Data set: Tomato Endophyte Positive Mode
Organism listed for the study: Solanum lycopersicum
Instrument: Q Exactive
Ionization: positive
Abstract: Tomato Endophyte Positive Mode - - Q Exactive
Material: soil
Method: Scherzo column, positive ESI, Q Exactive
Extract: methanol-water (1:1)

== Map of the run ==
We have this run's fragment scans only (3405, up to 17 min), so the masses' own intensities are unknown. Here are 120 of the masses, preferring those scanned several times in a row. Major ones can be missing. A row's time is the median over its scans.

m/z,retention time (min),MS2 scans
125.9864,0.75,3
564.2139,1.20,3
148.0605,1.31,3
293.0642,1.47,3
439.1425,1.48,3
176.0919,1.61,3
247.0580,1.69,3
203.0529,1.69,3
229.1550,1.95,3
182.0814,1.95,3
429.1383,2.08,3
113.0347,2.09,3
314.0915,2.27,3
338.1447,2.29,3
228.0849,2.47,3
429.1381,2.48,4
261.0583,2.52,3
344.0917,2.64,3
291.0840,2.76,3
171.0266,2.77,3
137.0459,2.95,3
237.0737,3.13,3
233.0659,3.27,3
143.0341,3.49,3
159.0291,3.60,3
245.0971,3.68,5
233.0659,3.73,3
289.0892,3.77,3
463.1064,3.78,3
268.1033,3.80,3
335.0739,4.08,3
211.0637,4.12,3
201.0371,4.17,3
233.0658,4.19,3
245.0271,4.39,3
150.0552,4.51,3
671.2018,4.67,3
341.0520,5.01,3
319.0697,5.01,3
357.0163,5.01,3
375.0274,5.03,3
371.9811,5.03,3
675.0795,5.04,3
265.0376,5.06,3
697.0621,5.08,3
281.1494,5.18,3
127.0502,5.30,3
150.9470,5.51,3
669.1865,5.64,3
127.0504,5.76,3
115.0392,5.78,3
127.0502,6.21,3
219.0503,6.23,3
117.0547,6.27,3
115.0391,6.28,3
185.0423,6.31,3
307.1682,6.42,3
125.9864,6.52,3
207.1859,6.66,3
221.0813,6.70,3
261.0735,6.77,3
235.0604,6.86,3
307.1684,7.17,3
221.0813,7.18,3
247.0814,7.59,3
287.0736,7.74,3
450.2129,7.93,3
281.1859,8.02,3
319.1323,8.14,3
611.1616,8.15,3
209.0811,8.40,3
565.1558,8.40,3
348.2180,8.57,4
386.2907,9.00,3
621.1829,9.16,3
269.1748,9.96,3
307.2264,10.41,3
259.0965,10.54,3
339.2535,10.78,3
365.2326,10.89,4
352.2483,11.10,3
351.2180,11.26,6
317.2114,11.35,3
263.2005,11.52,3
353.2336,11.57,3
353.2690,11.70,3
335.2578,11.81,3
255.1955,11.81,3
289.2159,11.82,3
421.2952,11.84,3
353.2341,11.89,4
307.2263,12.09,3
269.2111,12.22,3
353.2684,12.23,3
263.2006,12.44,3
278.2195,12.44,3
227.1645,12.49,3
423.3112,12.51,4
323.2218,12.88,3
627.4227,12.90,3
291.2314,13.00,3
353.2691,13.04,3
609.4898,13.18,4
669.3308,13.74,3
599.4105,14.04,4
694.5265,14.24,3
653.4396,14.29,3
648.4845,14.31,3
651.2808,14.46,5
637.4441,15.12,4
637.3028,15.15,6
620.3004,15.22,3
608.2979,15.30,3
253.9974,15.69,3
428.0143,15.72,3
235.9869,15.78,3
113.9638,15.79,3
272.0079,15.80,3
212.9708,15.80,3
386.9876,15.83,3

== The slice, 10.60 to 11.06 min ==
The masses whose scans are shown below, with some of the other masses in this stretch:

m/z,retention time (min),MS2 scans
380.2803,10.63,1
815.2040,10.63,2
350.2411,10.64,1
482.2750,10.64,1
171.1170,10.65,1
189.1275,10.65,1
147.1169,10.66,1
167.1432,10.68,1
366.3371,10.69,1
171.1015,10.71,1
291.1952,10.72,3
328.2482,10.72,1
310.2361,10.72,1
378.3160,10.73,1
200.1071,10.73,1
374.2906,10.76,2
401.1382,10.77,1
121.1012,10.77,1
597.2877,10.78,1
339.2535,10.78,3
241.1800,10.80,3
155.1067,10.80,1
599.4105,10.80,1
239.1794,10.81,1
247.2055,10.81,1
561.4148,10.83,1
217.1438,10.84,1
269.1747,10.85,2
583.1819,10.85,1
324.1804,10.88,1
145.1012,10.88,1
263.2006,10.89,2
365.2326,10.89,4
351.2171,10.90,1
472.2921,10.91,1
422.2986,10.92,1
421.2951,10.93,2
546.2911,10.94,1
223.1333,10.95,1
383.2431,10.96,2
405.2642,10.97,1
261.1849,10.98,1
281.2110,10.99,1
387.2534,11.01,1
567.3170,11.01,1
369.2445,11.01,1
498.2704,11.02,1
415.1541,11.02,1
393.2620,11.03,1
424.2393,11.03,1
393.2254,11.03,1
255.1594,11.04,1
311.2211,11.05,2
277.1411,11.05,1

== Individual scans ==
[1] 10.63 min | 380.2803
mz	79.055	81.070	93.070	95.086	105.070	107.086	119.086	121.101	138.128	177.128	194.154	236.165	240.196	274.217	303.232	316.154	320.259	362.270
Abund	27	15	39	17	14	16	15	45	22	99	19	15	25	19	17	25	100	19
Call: Composition C22H38NO4+; not identified further.
Peak formulas, by exact mass:
- 362.270 C22H36NO3+ loss of H2O
- 320.259 C20H34NO2+ loss of C2H4O2
- 303.232 C20H31O2+ loss of C2H7NO2
- 274.217 C18H28NO+
- 240.196 C14H26NO2+
- 236.165 C14H22NO2+
- 194.154 C12H20NO+
- 177.128 C12H17O+
- 138.128 C9H16N+
- 121.101 C9H13+
- 119.086 C9H11+
- 107.086 C8H11+
- 105.070 C8H9+
- 95.086 C7H11+
- 93.070 C7H9+
- 81.070 C6H9+
- 79.055 C6H7+

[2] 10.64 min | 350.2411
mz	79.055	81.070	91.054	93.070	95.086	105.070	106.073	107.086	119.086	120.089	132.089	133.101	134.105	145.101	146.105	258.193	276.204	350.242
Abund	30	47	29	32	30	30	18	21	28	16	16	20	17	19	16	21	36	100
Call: A weak lead: MG 18:4;O, C21H34O5, [M+H-H2O]+. The selected precursor is its M+1 isotope peak.

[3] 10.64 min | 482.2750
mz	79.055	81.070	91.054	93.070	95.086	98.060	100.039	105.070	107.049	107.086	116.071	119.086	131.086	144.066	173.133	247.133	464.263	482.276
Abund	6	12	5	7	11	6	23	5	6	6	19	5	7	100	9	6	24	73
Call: Composition C25H40NO8+; not identified further.
Peak formulas, by exact mass:
- 482.276 C25H40NO8+ precursor
- 464.263 C25H38NO7+ loss of H2O
- 247.133 C15H19O3+
- 173.133 C13H17+
- 144.066 C6H10NO3+
- 131.086 C10H11+
- 119.086 C9H11+
- 116.071 C5H10NO2+
- 107.086 C8H11+
- 107.049 C7H7O+
- 105.070 C8H9+
- 100.039 C4H6NO2+
- 98.060 C5H8NO+
- 95.086 C7H11+
- 93.070 C7H9+
- 91.054 C7H7+
- 81.070 C6H9+
- 79.055 C6H7+

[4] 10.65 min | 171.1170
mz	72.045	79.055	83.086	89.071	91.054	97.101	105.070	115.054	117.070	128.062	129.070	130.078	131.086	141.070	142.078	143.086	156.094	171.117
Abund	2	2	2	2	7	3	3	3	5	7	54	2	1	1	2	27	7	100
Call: Composition C13H15+; not identified further.
Peak formulas, by exact mass:
- 171.117 C13H15+ precursor
- 156.094 C12H12+•
- 143.086 C11H11+ loss of C2H4
- 129.070 C10H9+ loss of C3H6
- 128.062 C10H8+•
- 117.070 C9H9+ loss of C4H6
- 115.054 C9H7+ loss of C4H8
- 105.070 C8H9+ loss of C5H6
- 91.054 C7H7+ loss of C6H8
- 83.086 C6H11+ loss of C7H4

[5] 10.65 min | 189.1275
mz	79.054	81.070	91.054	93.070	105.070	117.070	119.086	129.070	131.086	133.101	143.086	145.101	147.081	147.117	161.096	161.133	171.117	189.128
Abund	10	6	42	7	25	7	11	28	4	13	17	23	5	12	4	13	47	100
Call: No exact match. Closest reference: Dihydrojasmonic Acid, CCCCCC1C(=O)CCC1CC(=O)O ([M+H-2H2O]+ 177.1274), shifted by +12.0000 (+C). That gives C13H17O+. Treat the relationship as a lead only.
Peak formulas, by exact mass:
- 189.128 C13H17O+ precursor
- 171.117 C13H15+ loss of H2O
- 161.133 C12H17+ loss of CO
- 161.096 C11H13O+ loss of C2H4
- 147.117 C11H15+ loss of C2H2O
- 147.081 C10H11O+ loss of C3H6
- 145.101 C11H13+ loss of C2H4O
- 143.086 C11H11+ loss of C2H6O
- 133.101 C10H13+ loss of C3H4O
- 131.086 C10H11+ loss of C3H6O
- 129.070 C10H9+ loss of C3H8O
- 119.086 C9H11+ loss of C4H6O
- 117.070 C9H9+ loss of C4H8O
- 105.070 C8H9+ loss of C5H8O
- 93.070 C7H9+ loss of C6H8O
- 91.054 C7H7+ loss of C6H10O
- 81.070 C6H9+
- 79.054 C6H7+

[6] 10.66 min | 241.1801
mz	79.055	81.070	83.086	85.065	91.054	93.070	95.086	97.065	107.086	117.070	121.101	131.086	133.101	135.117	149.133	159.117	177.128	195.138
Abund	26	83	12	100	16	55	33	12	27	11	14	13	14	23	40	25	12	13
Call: Composition C14H25O3+; not identified further.
Peak formulas, by exact mass:
- 195.138 C12H19O2+ loss of C2H6O
- 177.128 C12H17O+
- 159.117 C12H15+
- 149.133 C11H17+ loss of C3H8O3
- 135.117 C10H15+
- 131.086 C10H11+
- 121.101 C9H13+
- 117.070 C9H9+
- 107.086 C8H11+
- 97.065 C6H9O+
- 95.086 C7H11+
- 93.070 C7H9+
- 91.054 C7H7+
- 85.065 C5H9O+
- 83.086 C6H11+
- 81.070 C6H9+
- 79.055 C6H7+

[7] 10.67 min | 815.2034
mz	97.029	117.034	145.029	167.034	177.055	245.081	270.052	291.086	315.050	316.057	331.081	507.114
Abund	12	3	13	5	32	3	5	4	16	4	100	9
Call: Level 3: C38H38O20 | [M+H]+ | COc1cc(-c2cc(=O)c3c(O)cc(OC4OC(C(=O)O)C(O)C(O)C4OC4OC(COC(=O)C=Cc5ccc(O)cc5)C(O)C(O)C4O)cc3o2)cc(OC)c1O or isomer.
Peak formulas, by exact mass:
- 507.114 C23H23O13+
- 331.081 C17H15O7+
- 315.050 C16H11O7+
- 291.086 C15H15O6+
- 177.055 C10H9O3+

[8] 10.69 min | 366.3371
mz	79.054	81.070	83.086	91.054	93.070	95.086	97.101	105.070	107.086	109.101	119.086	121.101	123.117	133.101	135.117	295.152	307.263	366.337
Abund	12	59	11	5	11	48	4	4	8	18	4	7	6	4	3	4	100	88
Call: A weak lead: FA 18:2 ester of choline, C23H44NO2, [M]+.
Peak formulas, by exact mass:
- 366.337 C23H44NO2+ precursor
- 307.263 C20H35O2+ loss of C3H9N
- 123.117 C9H15+
- 121.101 C9H13+
- 119.086 C9H11+
- 109.101 C8H13+
- 107.086 C8H11+
- 105.070 C8H9+
- 97.101 C7H13+
- 95.086 C7H11+
- 93.070 C7H9+
- 91.054 C7H7+
- 83.086 C6H11+
- 81.070 C6H9+
- 79.054 C6H7+

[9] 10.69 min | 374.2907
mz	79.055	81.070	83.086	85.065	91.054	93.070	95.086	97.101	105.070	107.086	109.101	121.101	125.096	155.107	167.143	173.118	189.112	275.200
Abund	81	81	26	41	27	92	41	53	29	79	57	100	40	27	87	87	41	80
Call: Likely formula C20H36O5 ([M+NH4]+, ion C20H40NO5+).
Peak formulas, by exact mass:
- 275.200 C18H27O2+
- 189.112 C9H17O4+
- 173.118 C9H17O3+
- 167.143 C11H19O+
- 155.107 C9H15O2+
- 125.096 C8H13O+
- 121.101 C9H13+
- 109.101 C8H13+
- 107.086 C8H11+
- 105.070 C8H9+
- 97.101 C7H13+
- 95.086 C7H11+
- 93.070 C7H9+
- 91.054 C7H7+
- 85.065 C5H9O+
- 83.086 C6H11+
- 81.070 C6H9+
- 79.055 C6H7+

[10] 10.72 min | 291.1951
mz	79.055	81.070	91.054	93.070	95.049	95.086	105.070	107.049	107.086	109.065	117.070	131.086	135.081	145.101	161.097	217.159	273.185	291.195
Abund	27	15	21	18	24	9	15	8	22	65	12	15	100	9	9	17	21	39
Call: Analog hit: nandrolone | CC12CCC3C4=C(CCC3C1CCC2O)CC(=O)CC4 | [M+H]+ | delta +15.9949 | +O. Likely C18H26O3, observed as [M+H]+. The scaffold is a hypothesis.
Peak formulas, by exact mass:
- 291.195 C18H27O3+ precursor
- 273.185 C18H25O2+ loss of H2O
- 161.097 C11H13O+
- 145.101 C11H13+
- 135.081 C9H11O+
- 131.086 C10H11+
- 117.070 C9H9+
- 109.065 C7H9O+
- 107.086 C8H11+
- 107.049 C7H7O+
- 105.070 C8H9+
- 95.086 C7H11+
- 95.049 C6H7O+
- 93.070 C7H9+
- 91.054 C7H7+
- 81.070 C6H9+
- 79.055 C6H7+

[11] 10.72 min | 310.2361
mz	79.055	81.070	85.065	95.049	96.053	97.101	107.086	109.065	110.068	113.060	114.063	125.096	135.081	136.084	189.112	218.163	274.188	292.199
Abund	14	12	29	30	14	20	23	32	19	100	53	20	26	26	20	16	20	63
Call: Low-mass fragments fit 135.081 C9H11O+, 125.096 C8H13O+, 113.060 C6H9O2+, 109.065 C7H9O+, 107.086 C8H11+, 97.101 C7H13+, 95.049 C6H7O+, 85.065 C5H9O+, 81.070 C6H9+, 79.055 C6H7+.

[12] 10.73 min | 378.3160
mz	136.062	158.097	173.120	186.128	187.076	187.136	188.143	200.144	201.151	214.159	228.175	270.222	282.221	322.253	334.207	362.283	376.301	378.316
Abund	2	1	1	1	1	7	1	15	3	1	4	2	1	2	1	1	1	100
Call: Ion formula probably C27H40N+.
Peak formulas, by exact mass:
- 378.316 C27H40N+ precursor
- 362.283 C26H36N+ loss of CH4
- 322.253 C23H32N+ loss of C4H8
- 270.222 C19H28N+
- 228.175 C16H22N+
- 214.159 C15H20N+
- 201.151 C14H19N+•
- 200.144 C14H18N+
- 187.136 C13H17N+•
- 186.128 C13H16N+
- 158.097 C11H12N+

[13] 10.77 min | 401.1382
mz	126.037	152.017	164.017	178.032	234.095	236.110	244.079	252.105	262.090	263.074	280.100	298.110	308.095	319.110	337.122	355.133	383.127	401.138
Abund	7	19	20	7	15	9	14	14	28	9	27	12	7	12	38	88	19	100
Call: Likely formula C17H24N2O7S ([M+H]+, ion C17H25N2O7S+).
Peak formulas, by exact mass:
- 401.138 C17H25N2O7S+ precursor
- 383.127 C17H23N2O6S+ loss of H2O
- 355.133 C16H23N2O5S+ loss of CH2O2
- 337.122 C16H21N2O4S+ loss of CH2O2 + H2O
- 319.110 C16H19N2O3S+
- 308.095 C15H18NO4S+ loss of C2H7NO3
- 298.110 C14H20NO4S+
- 280.100 C14H18NO3S+
- 263.074 C14H15O3S+
- 262.090 C14H16NO2S+
- 252.105 C13H18NO2S+
- 244.079 C14H14NOS+
- 236.110 C13H18NOS+
- 234.095 C13H16NOS+
- 178.032 C9H8NOS+
- 164.017 C8H6NOS+
- 152.017 C7H6NOS+
- 126.037 C6H8NS+

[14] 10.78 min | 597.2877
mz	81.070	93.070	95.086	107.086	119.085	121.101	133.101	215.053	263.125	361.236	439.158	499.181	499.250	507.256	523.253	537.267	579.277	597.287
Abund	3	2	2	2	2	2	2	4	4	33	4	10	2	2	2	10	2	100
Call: Likely formula C28H46O12 ([M+Na]+, ion C28H46NaO12+).
Peak formulas, by exact mass:
- 597.287 C28H46NaO12+ precursor
- 579.277 C28H44NaO11+ loss of H2O
- 537.267 C26H42NaO10+ loss of C2H4O2
- 507.256 C25H40NaO9+ loss of C3H6O3
- 499.250 C23H40NaO10+ loss of C5H6O2
- 499.181 C21H32NaO12+ loss of C7H14
- 439.158 C19H28NaO10+
- 361.236 C20H34NaO4+
- 263.125 C13H20NaO4+
- 215.053 C7H12NaO6+
- 133.101 C10H13+
- 121.101 C9H13+
- 119.085 C9H11+
- 107.086 C8H11+
- 95.086 C7H11+
- 93.070 C7H9+
- 81.070 C6H9+

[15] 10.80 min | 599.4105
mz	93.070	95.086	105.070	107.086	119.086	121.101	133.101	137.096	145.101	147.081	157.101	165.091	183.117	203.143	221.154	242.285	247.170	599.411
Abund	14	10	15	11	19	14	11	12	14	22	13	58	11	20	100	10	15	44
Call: Ion formula probably C40H55O4+.
Peak formulas, by exact mass:
- 599.411 C40H55O4+ precursor
- 247.170 C16H23O2+
- 221.154 C14H21O2+
- 203.143 C14H19O+
- 183.117 C14H15+
- 165.091 C10H13O2+
- 157.101 C12H13+
- 147.081 C10H11O+
- 145.101 C11H13+
- 137.096 C9H13O+
- 133.101 C10H13+
- 121.101 C9H13+
- 119.086 C9H11+
- 107.086 C8H11+
- 105.070 C8H9+
- 95.086 C7H11+
- 93.070 C7H9+

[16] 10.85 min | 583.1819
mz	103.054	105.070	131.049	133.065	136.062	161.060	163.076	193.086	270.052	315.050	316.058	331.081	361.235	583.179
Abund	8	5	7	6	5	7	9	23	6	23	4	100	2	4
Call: Ranked ion formulas (unconfirmed): C30H31O12+ 0.76. If right, neutral C30H30O12, [M+H]+. Under C30H31O12+: fragments: 331.081 C17H15O7+, 315.050 C16H11O7+, 193.086 C11H13O3+, 163.076 C10H11O2+, 161.060 C10H9O2+, 133.065 C9H9O+, 131.049 C9H7O+, 105.070 C8H9+, 103.054 C8H7+.

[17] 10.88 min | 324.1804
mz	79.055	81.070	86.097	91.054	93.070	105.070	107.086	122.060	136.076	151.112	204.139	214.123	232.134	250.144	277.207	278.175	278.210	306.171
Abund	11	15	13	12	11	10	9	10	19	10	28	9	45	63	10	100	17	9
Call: Likely formula C17H25NO5 ([M+H]+, ion C17H26NO5+).
Peak formulas, by exact mass:
- 306.171 C17H24NO4+ loss of H2O
- 278.175 C16H24NO3+ loss of CH2O2
- 250.144 C14H20NO3+ loss of C3H6O2
- 232.134 C14H18NO2+ loss of C3H8O3
- 214.123 C14H16NO+
- 204.139 C13H18NO+
- 151.112 C10H15O+
- 136.076 C8H10NO+
- 122.060 C7H8NO+
- 107.086 C8H11+
- 105.070 C8H9+
- 93.070 C7H9+
- 91.054 C7H7+
- 86.097 C5H12N+
- 81.070 C6H9+
- 79.055 C6H7+

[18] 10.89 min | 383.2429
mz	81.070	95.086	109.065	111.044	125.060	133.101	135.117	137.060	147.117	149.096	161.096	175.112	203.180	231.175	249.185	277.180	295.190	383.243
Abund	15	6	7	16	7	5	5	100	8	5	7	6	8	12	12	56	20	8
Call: Likely formula C21H34O6 ([M+H]+, ion C21H35O6+).
Peak formulas, by exact mass:
- 383.243 C21H35O6+ precursor
- 295.190 C17H27O4+ loss of C4H8O2
- 277.180 C17H25O3+
- 249.185 C16H25O2+
- 231.175 C16H23O+
- 203.180 C15H23+
- 175.112 C12H15O+
- 161.096 C11H13O+
- 149.096 C10H13O+
- 147.117 C11H15+
- 137.060 C8H9O2+
- 135.117 C10H15+
- 133.101 C10H13+
- 125.060 C7H9O2+
- 111.044 C6H7O2+
- 109.065 C7H9O+
- 95.086 C7H11+
- 81.070 C6H9+

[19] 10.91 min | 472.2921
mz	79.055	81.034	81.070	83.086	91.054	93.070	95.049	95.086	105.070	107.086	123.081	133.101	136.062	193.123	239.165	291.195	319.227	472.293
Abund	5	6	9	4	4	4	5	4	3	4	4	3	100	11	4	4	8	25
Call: Likely formula C25H37N5O4 ([M+H]+, ion C25H38N5O4+).
Peak formulas, by exact mass:
- 472.293 C25H38N5O4+ precursor
- 319.227 C20H31O3+
- 239.165 C14H23O3+
- 193.123 C12H17O2+
- 136.062 C5H6N5+
- 107.086 C8H11+
- 95.049 C6H7O+
- 93.070 C7H9+
- 81.070 C6H9+
- 81.034 C5H5O+
- 79.055 C6H7+

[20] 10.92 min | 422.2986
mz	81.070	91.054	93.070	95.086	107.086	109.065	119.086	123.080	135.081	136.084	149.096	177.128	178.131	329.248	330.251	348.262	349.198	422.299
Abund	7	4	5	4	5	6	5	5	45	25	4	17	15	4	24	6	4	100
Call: Ion formula probably C25H41O5+. The selected precursor is its M+1 isotope peak.

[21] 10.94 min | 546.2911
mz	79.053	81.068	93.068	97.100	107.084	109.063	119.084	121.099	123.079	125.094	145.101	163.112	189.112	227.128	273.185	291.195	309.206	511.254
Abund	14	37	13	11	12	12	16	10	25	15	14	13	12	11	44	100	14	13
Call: Likely formula C26H40O11 ([M+NH4]+, ion C26H44NO11+). A better scan would help confirm this.
Peak formulas, by exact mass:
- 511.254 C26H39O10+ loss of H2O + NH3
- 309.206 C18H29O4+
- 291.195 C18H27O3+
- 273.185 C18H25O2+
- 227.128 C12H19O4+
- 189.112 C9H17O4+
- 163.112 C11H15O+
- 145.101 C11H13+

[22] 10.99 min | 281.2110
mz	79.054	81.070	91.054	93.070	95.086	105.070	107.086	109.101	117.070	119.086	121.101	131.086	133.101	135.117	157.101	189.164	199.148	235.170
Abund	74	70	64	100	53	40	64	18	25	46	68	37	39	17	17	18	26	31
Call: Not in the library, but it fragments like 11-Keto-pregnanediol (CC(O)C1CCC2C3CCC4CC(O)CCC4(C)C3C(=O)CC12C) offset by -54.0470 = -C4H6. That gives C17H28O3 ([M+H]+). The link is tentative.
Peak formulas, by exact mass:
- 235.170 C15H23O2+ loss of C2H6O
- 199.148 C15H19+
- 135.117 C10H15+
- 133.101 C10H13+
- 131.086 C10H11+
- 121.101 C9H13+
- 119.086 C9H11+
- 117.070 C9H9+
- 109.101 C8H13+
- 107.086 C8H11+
- 105.070 C8H9+
- 95.086 C7H11+
- 93.070 C7H9+
- 91.054 C7H7+
- 81.070 C6H9+
- 79.054 C6H7+

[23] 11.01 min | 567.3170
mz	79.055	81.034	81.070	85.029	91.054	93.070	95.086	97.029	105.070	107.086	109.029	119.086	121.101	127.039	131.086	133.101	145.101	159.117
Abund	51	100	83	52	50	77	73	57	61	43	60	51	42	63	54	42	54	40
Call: Likely formula C30H46O10 ([M+H]+, ion C30H47O10+).
Peak formulas, by exact mass:
- 159.117 C12H15+
- 145.101 C11H13+
- 133.101 C10H13+
- 131.086 C10H11+
- 127.039 C6H7O3+
- 121.101 C9H13+
- 119.086 C9H11+
- 109.029 C6H5O2+
- 107.086 C8H11+
- 105.070 C8H9+
- 97.029 C5H5O2+
- 95.086 C7H11+
- 93.070 C7H9+
- 91.054 C7H7+
- 85.029 C4H5O2+
- 81.070 C6H9+
- 81.034 C5H5O+
- 79.055 C6H7+

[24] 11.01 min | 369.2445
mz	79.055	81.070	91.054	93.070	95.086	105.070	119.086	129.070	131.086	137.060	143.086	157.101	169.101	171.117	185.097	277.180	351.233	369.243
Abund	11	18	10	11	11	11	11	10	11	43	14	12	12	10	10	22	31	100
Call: Ion formula probably C24H33O3+.
Peak formulas, by exact mass:
- 369.243 C24H33O3+ precursor
- 351.233 C24H31O2+ loss of H2O
- 277.180 C17H25O3+ loss of C7H8
- 185.097 C13H13O+
- 171.117 C13H15+
- 169.101 C13H13+
- 157.101 C12H13+
- 143.086 C11H11+
- 137.060 C8H9O2+
- 131.086 C10H11+
- 129.070 C10H9+
- 119.086 C9H11+
- 105.070 C8H9+
- 95.086 C7H11+
- 93.070 C7H9+
- 91.054 C7H7+
- 81.070 C6H9+
- 79.055 C6H7+

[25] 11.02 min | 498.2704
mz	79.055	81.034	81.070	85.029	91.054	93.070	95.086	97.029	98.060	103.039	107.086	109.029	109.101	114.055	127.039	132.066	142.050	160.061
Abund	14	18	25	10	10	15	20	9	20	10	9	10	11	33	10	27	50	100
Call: Ion formula probably C25H40NO9+.
Peak formulas, by exact mass:
- 160.061 C6H10NO4+
- 142.050 C6H8NO3+
- 132.066 C5H10NO3+
- 127.039 C6H7O3+
- 114.055 C5H8NO2+
- 109.101 C8H13+
- 109.029 C6H5O2+
- 107.086 C8H11+
- 103.039 C4H7O3+
- 98.060 C5H8NO+
- 97.029 C5H5O2+
- 95.086 C7H11+
- 93.070 C7H9+
- 91.054 C7H7+
- 85.029 C4H5O2+
- 81.070 C6H9+
- 81.034 C5H5O+
- 79.055 C6H7+

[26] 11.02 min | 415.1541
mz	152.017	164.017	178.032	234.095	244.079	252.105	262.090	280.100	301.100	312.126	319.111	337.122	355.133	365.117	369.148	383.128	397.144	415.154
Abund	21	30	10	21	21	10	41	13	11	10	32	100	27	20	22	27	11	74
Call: Ranked ion formulas (unconfirmed): C18H27N2O7S+ 0.68. If right, neutral C18H26N2O7S, [M+H]+. Under C18H27N2O7S+: fragment formulas: 397.144 C18H25N2O6S+, 383.128 C17H23N2O6S+, 369.148 C17H25N2O5S+, 365.117 C17H21N2O5S+, 355.133 C16H23N2O5S+, 337.122 C16H21N2O4S+, 319.111 C16H19N2O3S+, 312.126 C15H22NO4S+, 301.100 C16H17N2O2S+, 280.100 C14H18NO3S+, 262.090 C14H16NO2S+, 252.105 C13H18NO2S+, 234.095 C13H16NOS+, 178.032 C9H8NOS+, 164.017 C8H6NOS+, 152.017 C7H6NOS+. Mass differences fit H2O to 397.144, CH4O to 383.128, CH2O2 to 369.148, C2H4O2 to 355.133.

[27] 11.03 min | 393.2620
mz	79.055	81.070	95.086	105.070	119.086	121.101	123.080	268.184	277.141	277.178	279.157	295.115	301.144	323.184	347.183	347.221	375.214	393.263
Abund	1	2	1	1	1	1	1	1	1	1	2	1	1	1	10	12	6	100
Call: Ion formula probably C21H38NaO5+. This ion alone may not settle the call.
Peak formulas, by exact mass:
- 393.263 C21H38NaO5+ precursor
- 347.221 C19H32NaO4+ loss of C2H6O
- 323.184 C16H28NaO5+ loss of C5H10
- 279.157 C14H24NaO4+
- 277.178 C15H26NaO3+
- 277.141 C14H22NaO4+
- 123.080 C8H11O+
- 121.101 C9H13+
- 119.086 C9H11+
- 105.070 C8H9+
- 95.086 C7H11+
- 81.070 C6H9+
- 79.055 C6H7+

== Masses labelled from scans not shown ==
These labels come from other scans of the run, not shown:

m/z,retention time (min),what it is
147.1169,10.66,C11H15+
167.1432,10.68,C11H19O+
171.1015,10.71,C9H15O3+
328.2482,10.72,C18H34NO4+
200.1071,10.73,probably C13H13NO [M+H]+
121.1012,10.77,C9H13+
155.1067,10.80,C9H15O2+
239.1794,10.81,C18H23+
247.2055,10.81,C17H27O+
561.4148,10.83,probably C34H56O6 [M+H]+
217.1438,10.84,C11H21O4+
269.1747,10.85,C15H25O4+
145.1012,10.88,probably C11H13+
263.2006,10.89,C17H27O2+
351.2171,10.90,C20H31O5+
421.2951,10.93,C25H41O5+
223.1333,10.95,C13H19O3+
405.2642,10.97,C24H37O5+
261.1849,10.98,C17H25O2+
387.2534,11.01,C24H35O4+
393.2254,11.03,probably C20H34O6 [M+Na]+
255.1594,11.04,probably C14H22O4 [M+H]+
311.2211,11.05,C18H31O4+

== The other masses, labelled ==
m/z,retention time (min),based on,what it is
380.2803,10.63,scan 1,C22H38NO4+
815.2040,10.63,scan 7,"tentatively COc1cc(-c2cc(=O)c3c(O)cc(OC4OC(C(=O)O)C(O)C(O)C4OC4OC(COC(=O)C=Cc5ccc(O)cc5)C(O)C(O)C4O)cc3o2)cc(OC)c1O or an isomer, C38H38O20 [M+H]+"
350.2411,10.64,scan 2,perhaps an isotope peak of C21H33O4+
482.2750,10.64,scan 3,C25H40NO8+
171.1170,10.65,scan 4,C13H15+
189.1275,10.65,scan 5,C13H17O+
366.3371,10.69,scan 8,"tentatively FA 18:2 ester of choline, C23H44NO2 [M]+"
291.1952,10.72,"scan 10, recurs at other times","probably C18H26O3 [M+H]+ (perhaps background, or a peak's tail)"
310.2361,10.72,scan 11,unlabelled
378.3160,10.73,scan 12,tentatively C27H40N+
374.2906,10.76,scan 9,probably C20H36O5 [M+NH4]+
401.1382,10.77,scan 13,probably C17H24N2O7S [M+H]+
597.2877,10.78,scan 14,probably C28H46O12 [M+Na]+
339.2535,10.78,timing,probably [M+H-H2O]+ of the molecule that gives 374.2906 (C20H36O5)
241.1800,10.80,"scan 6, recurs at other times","C14H25O3+ (perhaps background, or a peak's tail)"
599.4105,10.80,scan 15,tentatively C40H55O4+
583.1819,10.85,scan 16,unlabelled
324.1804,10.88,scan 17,probably C17H25NO5 [M+H]+
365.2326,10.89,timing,probably [M+H-H2O]+ of the molecule that gives 383.2431 (C21H34O6)
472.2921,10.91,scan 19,probably C25H37N5O4 [M+H]+
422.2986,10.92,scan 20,perhaps an isotope peak of C25H41O5+
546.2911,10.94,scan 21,probably C26H40O11 [M+NH4]+
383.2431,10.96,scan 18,probably C21H34O6 [M+H]+
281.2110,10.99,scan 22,probably C17H28O3 [M+H]+
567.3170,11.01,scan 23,probably C30H46O10 [M+H]+
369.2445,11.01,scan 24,tentatively C24H33O3+
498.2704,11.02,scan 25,tentatively C25H40NO9+
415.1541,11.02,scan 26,unlabelled
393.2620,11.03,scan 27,tentatively C21H38NaO5+
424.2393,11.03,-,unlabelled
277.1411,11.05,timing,probably [M+Na]+ of the molecule that gives 255.1594 (C14H22O4)

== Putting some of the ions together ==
- At 10.76 min, 2 masses probably come from one molecule, C20H36O5: 374.2906 [M+NH4]+ and 339.2535 [M+H-H2O]+.
- At 10.96 min, 2 masses probably come from one molecule, C21H34O6: 383.2431 [M+H]+ and 365.2326 [M+H-H2O]+.
- At 11.04 min, 2 masses probably come from one molecule, C14H22O4: 255.1594 [M+H]+ and 277.1411 [M+Na]+.